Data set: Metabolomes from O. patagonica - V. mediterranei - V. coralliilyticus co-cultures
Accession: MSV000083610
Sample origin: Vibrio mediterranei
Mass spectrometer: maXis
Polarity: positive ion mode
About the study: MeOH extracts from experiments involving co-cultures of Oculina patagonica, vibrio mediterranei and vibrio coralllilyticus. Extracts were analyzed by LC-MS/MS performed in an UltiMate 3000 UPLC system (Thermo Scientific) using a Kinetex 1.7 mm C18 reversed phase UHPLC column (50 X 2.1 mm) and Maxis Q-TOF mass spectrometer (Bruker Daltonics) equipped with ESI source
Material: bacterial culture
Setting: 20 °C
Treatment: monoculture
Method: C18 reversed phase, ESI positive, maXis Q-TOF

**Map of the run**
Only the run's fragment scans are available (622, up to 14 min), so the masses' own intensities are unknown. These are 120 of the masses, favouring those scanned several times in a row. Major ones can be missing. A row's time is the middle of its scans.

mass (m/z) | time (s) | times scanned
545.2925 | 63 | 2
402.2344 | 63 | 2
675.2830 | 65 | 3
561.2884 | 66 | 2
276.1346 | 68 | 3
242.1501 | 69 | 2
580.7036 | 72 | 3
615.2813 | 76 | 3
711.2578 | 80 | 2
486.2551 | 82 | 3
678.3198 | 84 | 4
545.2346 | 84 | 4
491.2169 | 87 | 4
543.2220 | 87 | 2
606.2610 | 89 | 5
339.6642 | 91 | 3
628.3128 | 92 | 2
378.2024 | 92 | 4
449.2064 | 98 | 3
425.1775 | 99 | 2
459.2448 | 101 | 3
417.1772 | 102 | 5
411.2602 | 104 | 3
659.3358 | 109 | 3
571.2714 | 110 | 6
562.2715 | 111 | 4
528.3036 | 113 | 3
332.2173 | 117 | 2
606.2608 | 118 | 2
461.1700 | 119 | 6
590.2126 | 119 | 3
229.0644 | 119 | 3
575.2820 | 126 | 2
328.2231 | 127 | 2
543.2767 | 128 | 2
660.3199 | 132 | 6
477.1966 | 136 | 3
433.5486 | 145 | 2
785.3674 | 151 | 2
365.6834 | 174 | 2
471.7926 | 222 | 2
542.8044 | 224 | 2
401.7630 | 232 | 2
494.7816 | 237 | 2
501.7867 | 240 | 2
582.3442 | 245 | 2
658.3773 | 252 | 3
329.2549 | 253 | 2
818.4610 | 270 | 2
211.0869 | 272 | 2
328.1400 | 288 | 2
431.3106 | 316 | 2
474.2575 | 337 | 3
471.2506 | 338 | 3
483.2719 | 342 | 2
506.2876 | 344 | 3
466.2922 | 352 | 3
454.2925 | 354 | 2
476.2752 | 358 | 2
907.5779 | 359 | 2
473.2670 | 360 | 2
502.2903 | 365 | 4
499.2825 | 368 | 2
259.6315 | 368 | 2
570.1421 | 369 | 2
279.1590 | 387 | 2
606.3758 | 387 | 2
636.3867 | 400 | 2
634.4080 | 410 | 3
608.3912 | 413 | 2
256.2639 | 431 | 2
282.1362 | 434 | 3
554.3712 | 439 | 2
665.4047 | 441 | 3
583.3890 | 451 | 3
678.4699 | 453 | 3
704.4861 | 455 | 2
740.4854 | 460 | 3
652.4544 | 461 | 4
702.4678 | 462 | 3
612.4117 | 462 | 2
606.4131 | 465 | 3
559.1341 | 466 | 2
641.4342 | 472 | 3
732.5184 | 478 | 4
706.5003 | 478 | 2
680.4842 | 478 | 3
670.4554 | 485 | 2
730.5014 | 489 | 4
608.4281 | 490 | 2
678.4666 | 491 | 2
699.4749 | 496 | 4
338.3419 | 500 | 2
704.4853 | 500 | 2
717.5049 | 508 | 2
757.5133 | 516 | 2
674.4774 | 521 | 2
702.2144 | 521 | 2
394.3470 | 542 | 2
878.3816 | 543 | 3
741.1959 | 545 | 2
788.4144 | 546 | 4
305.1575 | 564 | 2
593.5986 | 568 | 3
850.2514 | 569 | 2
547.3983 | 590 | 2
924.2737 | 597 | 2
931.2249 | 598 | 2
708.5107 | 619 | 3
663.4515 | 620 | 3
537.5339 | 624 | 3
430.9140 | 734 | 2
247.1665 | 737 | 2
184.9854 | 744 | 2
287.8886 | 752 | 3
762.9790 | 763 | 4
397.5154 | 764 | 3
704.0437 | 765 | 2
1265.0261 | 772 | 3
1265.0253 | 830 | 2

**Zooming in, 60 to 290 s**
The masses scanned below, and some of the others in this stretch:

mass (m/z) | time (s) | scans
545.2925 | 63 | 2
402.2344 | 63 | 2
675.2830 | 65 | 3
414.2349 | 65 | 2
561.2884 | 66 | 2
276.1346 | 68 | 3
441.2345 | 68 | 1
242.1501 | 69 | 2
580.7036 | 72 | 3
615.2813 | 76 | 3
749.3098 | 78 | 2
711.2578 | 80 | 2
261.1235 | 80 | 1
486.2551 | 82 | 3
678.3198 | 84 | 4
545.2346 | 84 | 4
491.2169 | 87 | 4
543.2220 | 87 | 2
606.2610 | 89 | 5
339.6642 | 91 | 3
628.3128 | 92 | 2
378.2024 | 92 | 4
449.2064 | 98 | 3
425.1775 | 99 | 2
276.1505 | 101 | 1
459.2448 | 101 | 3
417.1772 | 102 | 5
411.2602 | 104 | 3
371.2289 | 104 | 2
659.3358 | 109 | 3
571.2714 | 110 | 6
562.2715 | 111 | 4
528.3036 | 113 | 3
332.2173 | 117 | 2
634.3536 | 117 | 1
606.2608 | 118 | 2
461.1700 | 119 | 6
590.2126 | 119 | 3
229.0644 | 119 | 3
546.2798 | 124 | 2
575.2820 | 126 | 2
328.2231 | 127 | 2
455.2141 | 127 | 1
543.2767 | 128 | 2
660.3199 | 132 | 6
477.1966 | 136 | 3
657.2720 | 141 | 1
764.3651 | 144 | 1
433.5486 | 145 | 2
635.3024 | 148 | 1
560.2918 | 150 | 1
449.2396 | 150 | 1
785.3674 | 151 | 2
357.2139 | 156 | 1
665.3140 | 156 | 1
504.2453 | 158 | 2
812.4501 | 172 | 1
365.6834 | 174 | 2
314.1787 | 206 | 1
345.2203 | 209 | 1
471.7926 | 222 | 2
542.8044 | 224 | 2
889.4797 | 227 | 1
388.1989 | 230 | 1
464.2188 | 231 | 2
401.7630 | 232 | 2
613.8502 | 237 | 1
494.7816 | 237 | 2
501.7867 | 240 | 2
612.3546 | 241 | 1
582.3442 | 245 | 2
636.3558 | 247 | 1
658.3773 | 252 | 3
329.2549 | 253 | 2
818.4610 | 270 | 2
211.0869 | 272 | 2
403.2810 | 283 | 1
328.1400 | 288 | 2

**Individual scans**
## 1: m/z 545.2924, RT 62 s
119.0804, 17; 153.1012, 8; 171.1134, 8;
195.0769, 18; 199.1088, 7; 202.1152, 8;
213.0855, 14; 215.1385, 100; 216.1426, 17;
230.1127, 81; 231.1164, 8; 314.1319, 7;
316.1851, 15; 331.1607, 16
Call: Ion C23H41N6O9+, likely [M+H]+ of C23H40N6O9; structure open. Confidence 0.98.
Assigned peaks: 331.1607 C13H23N4O6+; 314.1319 C8H20N5O8+; 230.1127 C9H16N3O4+; 215.1385 C10H19N2O3+; 199.1088 C9H15N2O3+; 195.0769 C9H11N2O3+; 171.1134 C8H15N2O2+
Ranked candidates for C23H40N6O9 [M+H]+: 0.22 CC(C)C(NC(=O)C1CCCN1C(=O)C(NC(=O)C(CCC(N)=O)NC(=O)C(N)C(C)O)C(C)O)C(=O)O (in silico); 0.78 not listed

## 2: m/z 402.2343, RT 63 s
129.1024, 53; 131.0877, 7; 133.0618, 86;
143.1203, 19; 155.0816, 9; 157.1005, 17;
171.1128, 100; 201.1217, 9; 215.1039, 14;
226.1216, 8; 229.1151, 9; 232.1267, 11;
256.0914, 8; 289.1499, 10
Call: Ion C17H32N5O6+, likely [M+H]+ of C17H31N5O6; structure open. Confidence 0.92.
Assigned peaks: 289.1499 C11H21N4O5+; 256.0914 C10H14N3O5+; 229.1151 C5H17N4O6+; 226.1216 C15H16NO+; 215.1039 C9H15N2O4+; 171.1128 C8H15N2O2+; 157.1005 C12H13+; 155.0816 C7H11N2O2+; 133.0618 C4H9N2O3+; 129.1024 C6H13N2O+

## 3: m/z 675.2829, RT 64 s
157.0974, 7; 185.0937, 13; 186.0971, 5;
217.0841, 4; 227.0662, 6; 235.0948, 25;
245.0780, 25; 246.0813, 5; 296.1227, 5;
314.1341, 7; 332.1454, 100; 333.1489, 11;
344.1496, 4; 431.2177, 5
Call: Ion C27H43N6O14+, likely [M+H]+ of C27H42N6O14; structure open. Confidence 0.98.
Assigned peaks: 314.1341 C13H20N3O6+; 217.0841 C9H9N6O+; 185.0937 C8H13N2O3+; 157.0974 C7H13N2O2+

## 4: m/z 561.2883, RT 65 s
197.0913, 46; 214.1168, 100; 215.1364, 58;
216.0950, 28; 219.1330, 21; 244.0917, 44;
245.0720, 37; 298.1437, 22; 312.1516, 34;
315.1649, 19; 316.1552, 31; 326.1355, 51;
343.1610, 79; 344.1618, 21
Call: Ion C23H41N6O10+, likely [M+H]+ of C23H40N6O10; structure open. Confidence 0.94. Class: Carboxylic acids and derivatives.
Assigned peaks: 326.1355 C14H20N3O6+; 312.1516 C9H22N5O7+; 298.1437 C18H20NO3+; 197.0913 C9H13N2O3+
Ranked candidates for C23H40N6O10 [M+H]+: 0.15 CCC(C)C(NC(=O)C(CCC(=O)O)NC(=O)C(CC(N)=O)NC(=O)C(N)C(C)C)C(=O)NC(CO)C(=O)O (in silico); 0.85 not listed

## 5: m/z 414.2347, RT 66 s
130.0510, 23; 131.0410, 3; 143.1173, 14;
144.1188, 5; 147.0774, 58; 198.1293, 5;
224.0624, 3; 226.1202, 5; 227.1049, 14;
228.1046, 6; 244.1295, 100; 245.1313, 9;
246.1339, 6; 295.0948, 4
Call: Ion C18H32N5O6+, likely [M+H]+ of C18H31N5O6; structure open. Confidence 0.96.
Assigned peaks: 244.1295 C10H18N3O4+; 198.1293 C14H16N+; 147.0774 C5H11N2O3+; 143.1173 C7H15N2O+; 130.0510 C5H8NO3+
Ranked candidates for C18H31N5O6 [M+H]+: 0.11 CCC(C)C(NC(=O)CN)C(=O)N1CCCC1C(=O)NC(CCC(N)=O)C(=O)O (in silico); 0.05 CC(C)CC(NC(=O)CN)C(=O)N1CCCC1C(=O)NC(CCC(N)=O)C(=O)O (in silico); 0.84 not listed

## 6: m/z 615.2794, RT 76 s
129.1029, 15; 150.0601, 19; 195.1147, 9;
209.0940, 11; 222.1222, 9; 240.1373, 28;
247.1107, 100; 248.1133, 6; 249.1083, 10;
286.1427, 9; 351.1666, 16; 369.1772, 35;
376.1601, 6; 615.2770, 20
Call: Ion C26H43N6O9S+, likely [M+H]+ of C26H42N6O9S; structure open. Confidence 0.94.
Assigned peaks: 615.2770 precursor; 369.1772 C16H25N4O6+; 129.1029 C6H13N2O+
Ranked candidates for C26H42N6O9S [M+H]+: 0.20 CSCCC(NC(=O)C1CCCN1C(=O)C(CCC(=O)O)NC(=O)C(CCCCN)NC(=O)C1CCC(=O)N1)C(=O)O (in silico); 0.80 not listed

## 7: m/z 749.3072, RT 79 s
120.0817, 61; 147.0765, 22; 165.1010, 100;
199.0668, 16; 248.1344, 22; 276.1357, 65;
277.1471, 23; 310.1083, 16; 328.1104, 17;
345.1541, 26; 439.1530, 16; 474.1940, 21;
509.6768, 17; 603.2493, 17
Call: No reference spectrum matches. No confident formula. Precursor loses C6H10O4 to 603.2493. Fragments with one fitting formula: 120.0817 C8H10N+. Commonly read as 120.0817 (phenylalanine immonium), though other structures fit.

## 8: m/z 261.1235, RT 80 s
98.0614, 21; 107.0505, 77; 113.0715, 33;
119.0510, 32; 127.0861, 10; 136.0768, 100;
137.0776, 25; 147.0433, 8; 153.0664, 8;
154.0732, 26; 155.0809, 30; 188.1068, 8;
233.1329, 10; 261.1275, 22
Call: Level 3: C14H16N2O3 | [M+H]+ | cyclo(tyrosyl-prolyl) or isomer | O=C1C(Cc2ccc(O)cc2)N=C(O)C2CCCN12.
Assigned peaks: 188.1068 C12H14NO+ loss of C2H3NO2; 155.0809 C7H11N2O2+; 153.0664 C7H9N2O2+; 147.0433 C9H7O2+; 136.0768 C8H10NO+; 127.0861 C6H11N2O+; 113.0715 C5H9N2O+; 107.0505 C7H7O+; 98.0614 C5H8NO+

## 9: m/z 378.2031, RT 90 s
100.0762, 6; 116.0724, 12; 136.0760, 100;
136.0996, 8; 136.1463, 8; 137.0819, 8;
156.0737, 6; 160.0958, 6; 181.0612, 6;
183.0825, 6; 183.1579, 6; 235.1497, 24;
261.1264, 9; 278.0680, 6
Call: Likely Tyr-Val-Pro, CC(C)C(NC(=O)C(N)Cc1ccc(O)cc1)C(=O)N1CCCC1C(=O)O or a close isomer (C19H27N3O5, [M+H]+). This scan alone may not settle the call. Confidence 0.73.
Assigned peaks: 235.1497 C18H19+; 181.0612 C8H9N2O3+; 160.0958 C7H14NO3+; 136.0760 C8H10NO+; 100.0762 C5H10NO+

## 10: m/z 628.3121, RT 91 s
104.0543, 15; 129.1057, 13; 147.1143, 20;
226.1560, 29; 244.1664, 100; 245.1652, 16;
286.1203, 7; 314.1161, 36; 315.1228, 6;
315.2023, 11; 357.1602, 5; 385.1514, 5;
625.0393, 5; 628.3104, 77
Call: Ion C27H46N7O8S+, likely [M+H]+ of C27H45N7O8S; structure open. Confidence 0.92.
Assigned peaks: 628.3104 precursor; 315.2023 C14H27N4O4+; 245.1652 C15H21N2O+; 244.1664 C11H22N3O3+; 226.1560 C11H20N3O2+; 104.0543 C4H10NS+
Ranked candidates for C27H45N7O8S [M+H]+: 0.20 CSCCC(NC(=O)C(C)NC(=O)C1CCC(=O)N1)C(=O)NC(C)C(=O)N1CCCC1C(=O)NC(CCCCN)C(=O)O (in silico); 0.80 not listed

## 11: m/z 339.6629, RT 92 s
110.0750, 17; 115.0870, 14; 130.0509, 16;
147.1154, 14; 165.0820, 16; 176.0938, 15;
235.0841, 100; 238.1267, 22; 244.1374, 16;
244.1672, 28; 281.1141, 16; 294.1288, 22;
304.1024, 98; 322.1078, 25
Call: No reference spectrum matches. No confident formula. Fragments with one fitting formula: 115.0870 C5H11N2O+.

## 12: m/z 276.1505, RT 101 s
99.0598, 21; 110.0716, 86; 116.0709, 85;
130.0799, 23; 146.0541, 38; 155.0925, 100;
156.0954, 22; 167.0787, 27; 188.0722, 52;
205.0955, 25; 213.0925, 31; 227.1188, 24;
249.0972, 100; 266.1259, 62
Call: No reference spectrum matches. No confident formula.

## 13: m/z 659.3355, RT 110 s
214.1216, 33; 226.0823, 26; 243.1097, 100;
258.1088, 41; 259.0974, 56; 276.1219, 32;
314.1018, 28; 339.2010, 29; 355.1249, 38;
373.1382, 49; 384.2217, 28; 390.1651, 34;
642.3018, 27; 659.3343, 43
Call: Ion C27H47N8O11+, likely [M+H]+ of C27H46N8O11; structure open. Confidence 0.91.
Assigned peaks: 659.3343 precursor; 373.1382 C14H21N4O8+

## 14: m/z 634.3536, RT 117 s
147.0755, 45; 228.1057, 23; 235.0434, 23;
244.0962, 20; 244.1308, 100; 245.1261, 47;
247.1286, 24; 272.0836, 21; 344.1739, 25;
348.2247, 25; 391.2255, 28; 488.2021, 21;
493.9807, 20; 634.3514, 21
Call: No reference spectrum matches. No confident formula. Fragments with one fitting formula: 147.0755 C5H11N2O3+.

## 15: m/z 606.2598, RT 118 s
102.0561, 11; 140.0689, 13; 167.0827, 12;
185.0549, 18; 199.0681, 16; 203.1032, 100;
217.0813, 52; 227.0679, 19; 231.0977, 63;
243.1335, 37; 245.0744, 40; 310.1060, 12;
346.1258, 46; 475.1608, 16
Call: Ion C24H40N5O13+, likely [M+H]+ of C24H39N5O13; structure open. Confidence 0.95.
Assigned peaks: 346.1258 C13H20N3O8+; 243.1335 C11H19N2O4+; 231.0977 C9H15N2O5+; 227.0679 C9H11N2O5+; 217.0813 C8H13N2O5+; 203.1032 C8H15N2O4+; 185.0549 C7H9N2O4+; 167.0827 C8H11N2O2+; 102.0561 C4H8NO2+
Ranked candidates for C24H39N5O13 [M+H]+: 0.06 CCC(C)C(NC(=O)C(CCC(=O)O)NC(=O)C(CC(=O)O)NC(=O)C(CCC(=O)O)NC(=O)C(N)C(C)O)C(=O)O (in silico); 0.04 CC(C)CC(NC(=O)C(CCC(=O)O)NC(=O)C(CC(=O)O)NC(=O)C(CCC(=O)O)NC(=O)C(N)C(C)O)C(=O)O (in silico); 0.90 not listed

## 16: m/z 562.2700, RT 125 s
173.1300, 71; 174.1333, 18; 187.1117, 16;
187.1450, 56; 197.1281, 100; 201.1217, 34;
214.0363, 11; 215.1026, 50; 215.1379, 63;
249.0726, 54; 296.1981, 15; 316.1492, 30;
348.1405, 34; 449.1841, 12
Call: Ion C23H40N5O11+, likely [M+H]+ of C23H39N5O11; structure open. Confidence 0.94.
Assigned peaks: 348.1405 C13H22N3O8+; 296.1981 C15H26N3O3+; 249.0726 C8H13N2O7+; 215.1026 C9H15N2O4+; 197.1281 C10H17N2O2+; 187.1450 C9H19N2O2+; 187.1117 C13H15O+; 173.1300 C8H17N2O2+

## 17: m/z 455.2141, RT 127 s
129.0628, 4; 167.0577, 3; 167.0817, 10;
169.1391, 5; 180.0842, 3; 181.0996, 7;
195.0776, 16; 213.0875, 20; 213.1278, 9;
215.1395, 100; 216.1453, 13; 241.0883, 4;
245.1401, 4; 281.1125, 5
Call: Ion C20H31N4O8+, likely [M+H]+ of C20H30N4O8; structure open. Confidence 0.92.
Assigned peaks: 281.1125 C13H17N2O5+; 215.1395 C10H19N2O3+; 213.1278 C15H17O+; 213.0875 C9H13N2O4+; 195.0776 C9H11N2O3+; 167.0817 C8H11N2O2+
Ranked candidates for C20H30N4O8 [M+H]+: 0.22 CC(C)C(NC(=O)C1CCCN1C(=O)C(CCC(=O)O)NC(=O)C1CCC(=O)N1)C(=O)O (in silico); 0.78 not listed

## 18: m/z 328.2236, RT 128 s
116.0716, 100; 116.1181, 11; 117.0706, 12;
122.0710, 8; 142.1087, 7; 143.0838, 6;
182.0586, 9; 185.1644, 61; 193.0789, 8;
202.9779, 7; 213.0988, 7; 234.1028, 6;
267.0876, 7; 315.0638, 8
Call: Ion C16H30N3O4+, likely [M+H]+ of C16H29N3O4; structure open. Confidence 0.91.
Assigned peaks: 185.1644 C10H21N2O+; 122.0710 C6H8N3+; 117.0706 C9H9+; 116.1181 C5H14N3+; 116.0716 C5H10NO2+
Ranked candidates for C16H29N3O4 [M+H]+: 0.19 Ile-Val-Pro, CCC(C)C(N)C(=O)NC(C(=O)N1CCCC1C(=O)O)C(C)C; 0.15 Val-Leu-Pro, CC(C)CC(NC(=O)C(N)C(C)C)C(=O)N1CCCC1C(=O)O; 0.13 Val-Ile-Pro, CCC(C)C(NC(=O)C(N)C(C)C)C(=O)N1CCCC1C(=O)O; 0.11 Leu-Val-Pro, CC(C)CC(N)C(=O)NC(C(=O)N1CCCC1C(=O)O)C(C)C; 0.42 not listed

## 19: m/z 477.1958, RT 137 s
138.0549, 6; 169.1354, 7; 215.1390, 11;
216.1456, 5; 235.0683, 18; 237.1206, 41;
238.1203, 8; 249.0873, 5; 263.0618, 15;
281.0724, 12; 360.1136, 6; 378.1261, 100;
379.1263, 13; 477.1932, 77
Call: Ion C20H30N4NaO8+, likely [M+Na]+ of C20H30N4O8; structure open. Confidence 0.94.
Assigned peaks: 477.1932 precursor; 378.1261 C15H21N3NaO7+ loss of C5H9NO; 216.1456 C11H19N3Na+; 138.0549 C7H8NO2+
Ranked candidates for C20H30N4O8 [M+Na]+: 0.23 CC(C)C(NC(=O)C1CCCN1C(=O)C(CCC(=O)O)NC(=O)C1CCC(=O)N1)C(=O)O (in silico); 0.77 not listed

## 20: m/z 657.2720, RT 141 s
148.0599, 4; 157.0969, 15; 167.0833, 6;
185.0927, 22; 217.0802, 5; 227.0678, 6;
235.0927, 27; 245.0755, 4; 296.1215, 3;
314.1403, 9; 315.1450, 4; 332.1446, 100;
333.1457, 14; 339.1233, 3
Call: Ion C27H41N6O13+, likely [M+H]+ of C27H40N6O13; structure open. Confidence 0.93. Class: Peptidomimetics.
Assigned peaks: 185.0927 C8H13N2O3+; 157.0969 C7H13N2O2+; 148.0599 C5H10NO4+
Ranked candidates for C27H40N6O13 [M+H]+: 0.22 CC(C)C(NC(=O)C(CC(=O)O)NC(=O)C1CCC(=O)N1)C(=O)N1CCCC1C(=O)NC(CO)C(=O)NC(CCC(=O)O)C(=O)O (in silico); 0.78 not listed

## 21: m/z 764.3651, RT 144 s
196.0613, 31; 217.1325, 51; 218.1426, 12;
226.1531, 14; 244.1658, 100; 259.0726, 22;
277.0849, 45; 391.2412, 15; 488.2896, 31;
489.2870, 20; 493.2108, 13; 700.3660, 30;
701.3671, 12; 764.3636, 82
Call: Ion C35H54N7O10S+, likely [M+H]+ of C35H53N7O10S; structure open. Confidence 0.92.
Assigned peaks: 764.3636 precursor; 244.1658 C11H22N3O3+; 218.1426 C8H20N5S+

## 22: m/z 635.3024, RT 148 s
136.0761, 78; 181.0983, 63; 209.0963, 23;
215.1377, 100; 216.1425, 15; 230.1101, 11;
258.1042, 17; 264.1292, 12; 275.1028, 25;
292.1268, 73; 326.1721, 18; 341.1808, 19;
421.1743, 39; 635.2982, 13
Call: Ion C29H43N6O10+, likely [M+H]+ of C29H42N6O10; structure open. Confidence 0.96. Class: Carboxylic acids and derivatives.
Assigned peaks: 635.2982 precursor; 421.1743 C19H25N4O7+; 326.1721 C15H24N3O5+; 264.1292 C8H18N5O5+; 209.0963 C15H13O+; 181.0983 C9H13N2O2+; 136.0761 C8H10NO+
Ranked candidates for C29H42N6O10 [M+H]+: 0.23 CC(C)C(NC(=O)C1CCCN1C(=O)C(CCC(=O)O)NC(=O)C(CCC(N)=O)NC(=O)C(N)Cc1ccc(O)cc1)C(=O)O (in silico); 0.77 not listed

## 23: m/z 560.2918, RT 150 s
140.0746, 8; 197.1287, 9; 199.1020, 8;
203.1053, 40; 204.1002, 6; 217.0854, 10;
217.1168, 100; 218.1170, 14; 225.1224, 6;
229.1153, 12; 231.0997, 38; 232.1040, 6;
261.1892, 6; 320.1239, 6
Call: Ion C24H42N5O10+, likely [M+H]+ of C24H41N5O10; structure open. This scan alone may not settle the call. Confidence 0.92.
Assigned peaks: 229.1153 C5H17N4O6+; 218.1170 C13H16NO2+; 217.0854 C13H13O3+; 197.1287 C10H17N2O2+
Ranked candidates for C24H41N5O10 [M+H]+: 0.11 CCC(C)C(NC(=O)C(CCC(=O)O)NC(=O)C(N)C(C)O)C(=O)N1CCCC1C(=O)NC(C(=O)O)C(C)O (in silico); 0.07 CC(C)CC(NC(=O)C(CCC(=O)O)NC(=O)C(N)C(C)O)C(=O)N1CCCC1C(=O)NC(C(=O)O)C(C)O (in silico); 0.82 not listed

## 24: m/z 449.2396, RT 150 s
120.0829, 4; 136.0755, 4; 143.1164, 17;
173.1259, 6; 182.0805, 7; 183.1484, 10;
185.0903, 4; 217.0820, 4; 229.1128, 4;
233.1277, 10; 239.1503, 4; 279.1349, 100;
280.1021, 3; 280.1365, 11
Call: Ion C22H33N4O6+, likely [M+H]+ of C22H32N4O6; structure open. Confidence 0.92.
Assigned peaks: 279.1349 C14H19N2O4+; 233.1277 C13H17N2O2+; 183.1484 C10H19N2O+; 182.0805 C9H12NO3+
Ranked candidates for C22H32N4O6 [M+H]+: 0.17 CCC(C)C(NC(=O)CN)C(=O)N1CCCC1C(=O)NC(Cc1ccc(O)cc1)C(=O)O (in silico); 0.03 CC(N)C(=O)NC(C(=O)N1CCCC1C(=O)NC(Cc1ccc(O)cc1)C(=O)O)C(C)C (in silico); 0.03 CC(C)CC(NC(=O)CN)C(=O)N1CCCC1C(=O)NC(Cc1ccc(O)cc1)C(=O)O (in silico); 0.77 not listed

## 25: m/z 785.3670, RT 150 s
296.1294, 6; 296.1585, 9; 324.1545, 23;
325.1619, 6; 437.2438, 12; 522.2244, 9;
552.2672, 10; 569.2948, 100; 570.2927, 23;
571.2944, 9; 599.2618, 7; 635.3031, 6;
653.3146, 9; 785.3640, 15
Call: Best ion formula, uncertain: C33H53N8O14+. Confidence 0.59.

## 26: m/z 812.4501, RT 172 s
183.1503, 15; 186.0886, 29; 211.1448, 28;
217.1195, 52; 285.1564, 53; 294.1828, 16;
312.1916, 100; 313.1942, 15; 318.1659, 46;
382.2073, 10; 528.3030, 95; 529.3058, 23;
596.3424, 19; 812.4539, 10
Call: Ion C36H62N9O12+, likely [M+H]+ of C36H61N9O12; structure open. Confidence 0.80.
Assigned peaks: 812.4539 precursor; 211.1448 C11H19N2O2+; 183.1503 C10H19N2O+

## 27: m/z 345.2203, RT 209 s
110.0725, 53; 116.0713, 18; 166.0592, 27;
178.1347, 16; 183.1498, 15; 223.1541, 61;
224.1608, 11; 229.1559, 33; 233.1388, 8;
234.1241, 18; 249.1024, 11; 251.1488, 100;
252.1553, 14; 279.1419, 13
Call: Reads as magnesium adduct ion (MgC13H34N2O5Na+). Confidence 0.51.

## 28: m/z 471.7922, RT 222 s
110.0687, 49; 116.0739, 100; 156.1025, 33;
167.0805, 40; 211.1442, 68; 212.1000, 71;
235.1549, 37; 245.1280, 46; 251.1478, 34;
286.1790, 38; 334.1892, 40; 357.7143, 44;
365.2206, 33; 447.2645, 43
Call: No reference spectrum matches. No confident formula.

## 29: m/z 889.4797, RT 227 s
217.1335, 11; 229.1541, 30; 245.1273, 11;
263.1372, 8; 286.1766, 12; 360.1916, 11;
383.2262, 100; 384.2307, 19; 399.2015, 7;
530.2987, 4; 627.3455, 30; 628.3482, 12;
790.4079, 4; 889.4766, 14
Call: [M+H]+ of C46H64N8O10; a weak lead is CCC(C)C(NC(=O)C1CCCN1C(=O)CNC(=O)C1CCCN1C(=O)C(Cc1ccccc1)NC(=O)C1CCCN1C(=O)C(Cc1ccc(O)cc1)NC(=O)C(N)C(C)C)C(=O)O or something close to it. Confidence 0.51. Class: Carboxylic acids and derivatives.
Assigned peaks: 889.4766 precursor; 217.1335 C13H17N2O+
Ranked candidates for C46H64N8O10 [M+H]+: 0.38 CCC(C)C(NC(=O)C1CCCN1C(=O)CNC(=O)C1CCCN1C(=O)C(Cc1ccccc1)NC(=O)C1CCCN1C(=O)C(Cc1ccc(O)cc1)NC(=O)C(N)C(C)C)C(=O)O; 0.62 not listed

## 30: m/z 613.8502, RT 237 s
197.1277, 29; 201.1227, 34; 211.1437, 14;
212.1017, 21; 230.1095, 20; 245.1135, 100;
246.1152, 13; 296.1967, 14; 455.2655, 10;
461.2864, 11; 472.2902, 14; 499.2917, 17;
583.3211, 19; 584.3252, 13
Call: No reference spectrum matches. No confident formula.

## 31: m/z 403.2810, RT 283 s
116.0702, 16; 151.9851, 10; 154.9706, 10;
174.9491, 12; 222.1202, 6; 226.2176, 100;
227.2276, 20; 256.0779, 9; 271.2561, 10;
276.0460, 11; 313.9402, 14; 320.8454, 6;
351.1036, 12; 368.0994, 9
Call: [M+H]+ of C20H38N2O6; a weak lead is CCCCCCCCCCCC(=O)NCCN(CCOCC(=O)O)CC(=O)O or something close to it. Confidence 0.60.
Assigned peaks: 226.2176 C14H28NO+; 116.0702 C5H10NO2+

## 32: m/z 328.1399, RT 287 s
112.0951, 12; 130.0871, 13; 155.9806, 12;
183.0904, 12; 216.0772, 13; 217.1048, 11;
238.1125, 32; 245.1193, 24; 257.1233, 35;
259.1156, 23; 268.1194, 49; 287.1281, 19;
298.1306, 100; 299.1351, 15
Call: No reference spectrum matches. No confident formula. Precursor loses CH2O to 298.1306, C2H4O2 to 268.1194.

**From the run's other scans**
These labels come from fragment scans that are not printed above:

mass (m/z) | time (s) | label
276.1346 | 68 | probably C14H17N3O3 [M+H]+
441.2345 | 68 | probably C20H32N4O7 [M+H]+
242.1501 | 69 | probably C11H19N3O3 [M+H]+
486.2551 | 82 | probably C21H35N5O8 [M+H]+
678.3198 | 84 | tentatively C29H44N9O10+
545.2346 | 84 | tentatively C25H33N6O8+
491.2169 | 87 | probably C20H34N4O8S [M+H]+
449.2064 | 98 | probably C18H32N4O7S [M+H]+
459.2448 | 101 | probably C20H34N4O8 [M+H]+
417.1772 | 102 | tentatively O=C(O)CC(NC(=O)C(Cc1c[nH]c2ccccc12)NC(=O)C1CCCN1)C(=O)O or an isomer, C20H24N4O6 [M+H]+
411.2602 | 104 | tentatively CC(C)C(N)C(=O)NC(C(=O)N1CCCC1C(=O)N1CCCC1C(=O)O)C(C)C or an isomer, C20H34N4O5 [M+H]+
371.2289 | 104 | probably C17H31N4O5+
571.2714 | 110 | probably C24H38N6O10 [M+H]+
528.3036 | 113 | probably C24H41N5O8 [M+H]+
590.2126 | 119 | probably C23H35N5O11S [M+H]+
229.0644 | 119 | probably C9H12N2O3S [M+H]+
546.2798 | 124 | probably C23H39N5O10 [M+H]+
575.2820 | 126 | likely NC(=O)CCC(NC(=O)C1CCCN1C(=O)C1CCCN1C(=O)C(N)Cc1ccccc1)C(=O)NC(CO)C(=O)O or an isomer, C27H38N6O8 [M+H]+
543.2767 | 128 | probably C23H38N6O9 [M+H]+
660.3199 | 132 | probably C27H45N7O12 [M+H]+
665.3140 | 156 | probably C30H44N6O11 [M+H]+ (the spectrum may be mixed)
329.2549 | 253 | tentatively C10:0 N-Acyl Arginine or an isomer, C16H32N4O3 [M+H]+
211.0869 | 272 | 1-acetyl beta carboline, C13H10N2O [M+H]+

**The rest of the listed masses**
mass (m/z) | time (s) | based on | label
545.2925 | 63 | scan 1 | probably C23H40N6O9 [M+H]+
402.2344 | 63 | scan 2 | probably C17H31N5O6 [M+H]+
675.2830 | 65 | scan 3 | probably C27H42N6O14 [M+H]+
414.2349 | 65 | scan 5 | probably C18H31N5O6 [M+H]+
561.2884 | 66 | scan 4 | probably C23H40N6O10 [M+H]+
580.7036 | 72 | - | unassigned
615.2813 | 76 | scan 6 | probably C26H42N6O9S [M+H]+
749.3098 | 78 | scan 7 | unassigned
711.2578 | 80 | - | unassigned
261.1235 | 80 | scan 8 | tentatively cyclo(tyrosyl-prolyl) or an isomer, C14H16N2O3 [M+H]+
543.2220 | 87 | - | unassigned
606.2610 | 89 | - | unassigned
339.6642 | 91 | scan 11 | unassigned
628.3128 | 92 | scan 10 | probably C27H45N7O8S [M+H]+
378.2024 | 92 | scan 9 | likely Tyr-Val-Pro or an isomer, C19H27N3O5 [M+H]+
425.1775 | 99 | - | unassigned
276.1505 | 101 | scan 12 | unassigned
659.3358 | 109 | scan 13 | probably C27H46N8O11 [M+H]+
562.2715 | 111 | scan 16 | probably C23H39N5O11 [M+H]+
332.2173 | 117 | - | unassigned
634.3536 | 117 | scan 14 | unassigned
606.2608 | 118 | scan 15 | probably C24H39N5O13 [M+H]+
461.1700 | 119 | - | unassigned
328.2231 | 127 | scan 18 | probably C16H29N3O4 [M+H]+
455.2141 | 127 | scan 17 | probably C20H30N4O8 [M+H]+
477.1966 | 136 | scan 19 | probably C20H30N4O8 [M+Na]+
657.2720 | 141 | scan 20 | probably C27H40N6O13 [M+H]+
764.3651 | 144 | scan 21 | probably C35H53N7O10S [M+H]+
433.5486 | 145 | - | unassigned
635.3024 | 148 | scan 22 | probably C29H42N6O10 [M+H]+
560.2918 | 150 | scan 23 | probably C24H41N5O10 [M+H]+
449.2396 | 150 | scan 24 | probably C22H32N4O6 [M+H]+
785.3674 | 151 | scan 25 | tentatively C33H53N8O14+
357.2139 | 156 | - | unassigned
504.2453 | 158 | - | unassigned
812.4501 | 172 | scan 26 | probably C36H61N9O12 [M+H]+
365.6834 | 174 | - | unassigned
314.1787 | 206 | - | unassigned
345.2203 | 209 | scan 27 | probably a magnesium adduct ion
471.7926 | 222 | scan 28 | unassigned
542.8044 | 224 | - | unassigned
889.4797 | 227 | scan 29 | tentatively CCC(C)C(NC(=O)C1CCCN1C(=O)CNC(=O)C1CCCN1C(=O)C(Cc1ccccc1)NC(=O)C1CCCN1C(=O)C(Cc1ccc(O)cc1)NC(=O)C(N)C(C)C)C(=O)O or an isomer, C46H64N8O10 [M+H]+
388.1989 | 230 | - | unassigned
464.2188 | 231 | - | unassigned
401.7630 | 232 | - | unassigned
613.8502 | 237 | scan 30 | unassigned
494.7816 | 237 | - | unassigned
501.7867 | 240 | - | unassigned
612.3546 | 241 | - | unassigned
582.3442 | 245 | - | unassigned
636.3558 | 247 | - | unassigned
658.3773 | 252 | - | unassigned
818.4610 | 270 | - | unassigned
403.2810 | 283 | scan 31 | tentatively CCCCCCCCCCCC(=O)NCCN(CCOCC(=O)O)CC(=O)O or an isomer, C20H38N2O6 [M+H]+, usually a lab contaminant
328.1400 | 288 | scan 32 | unassigned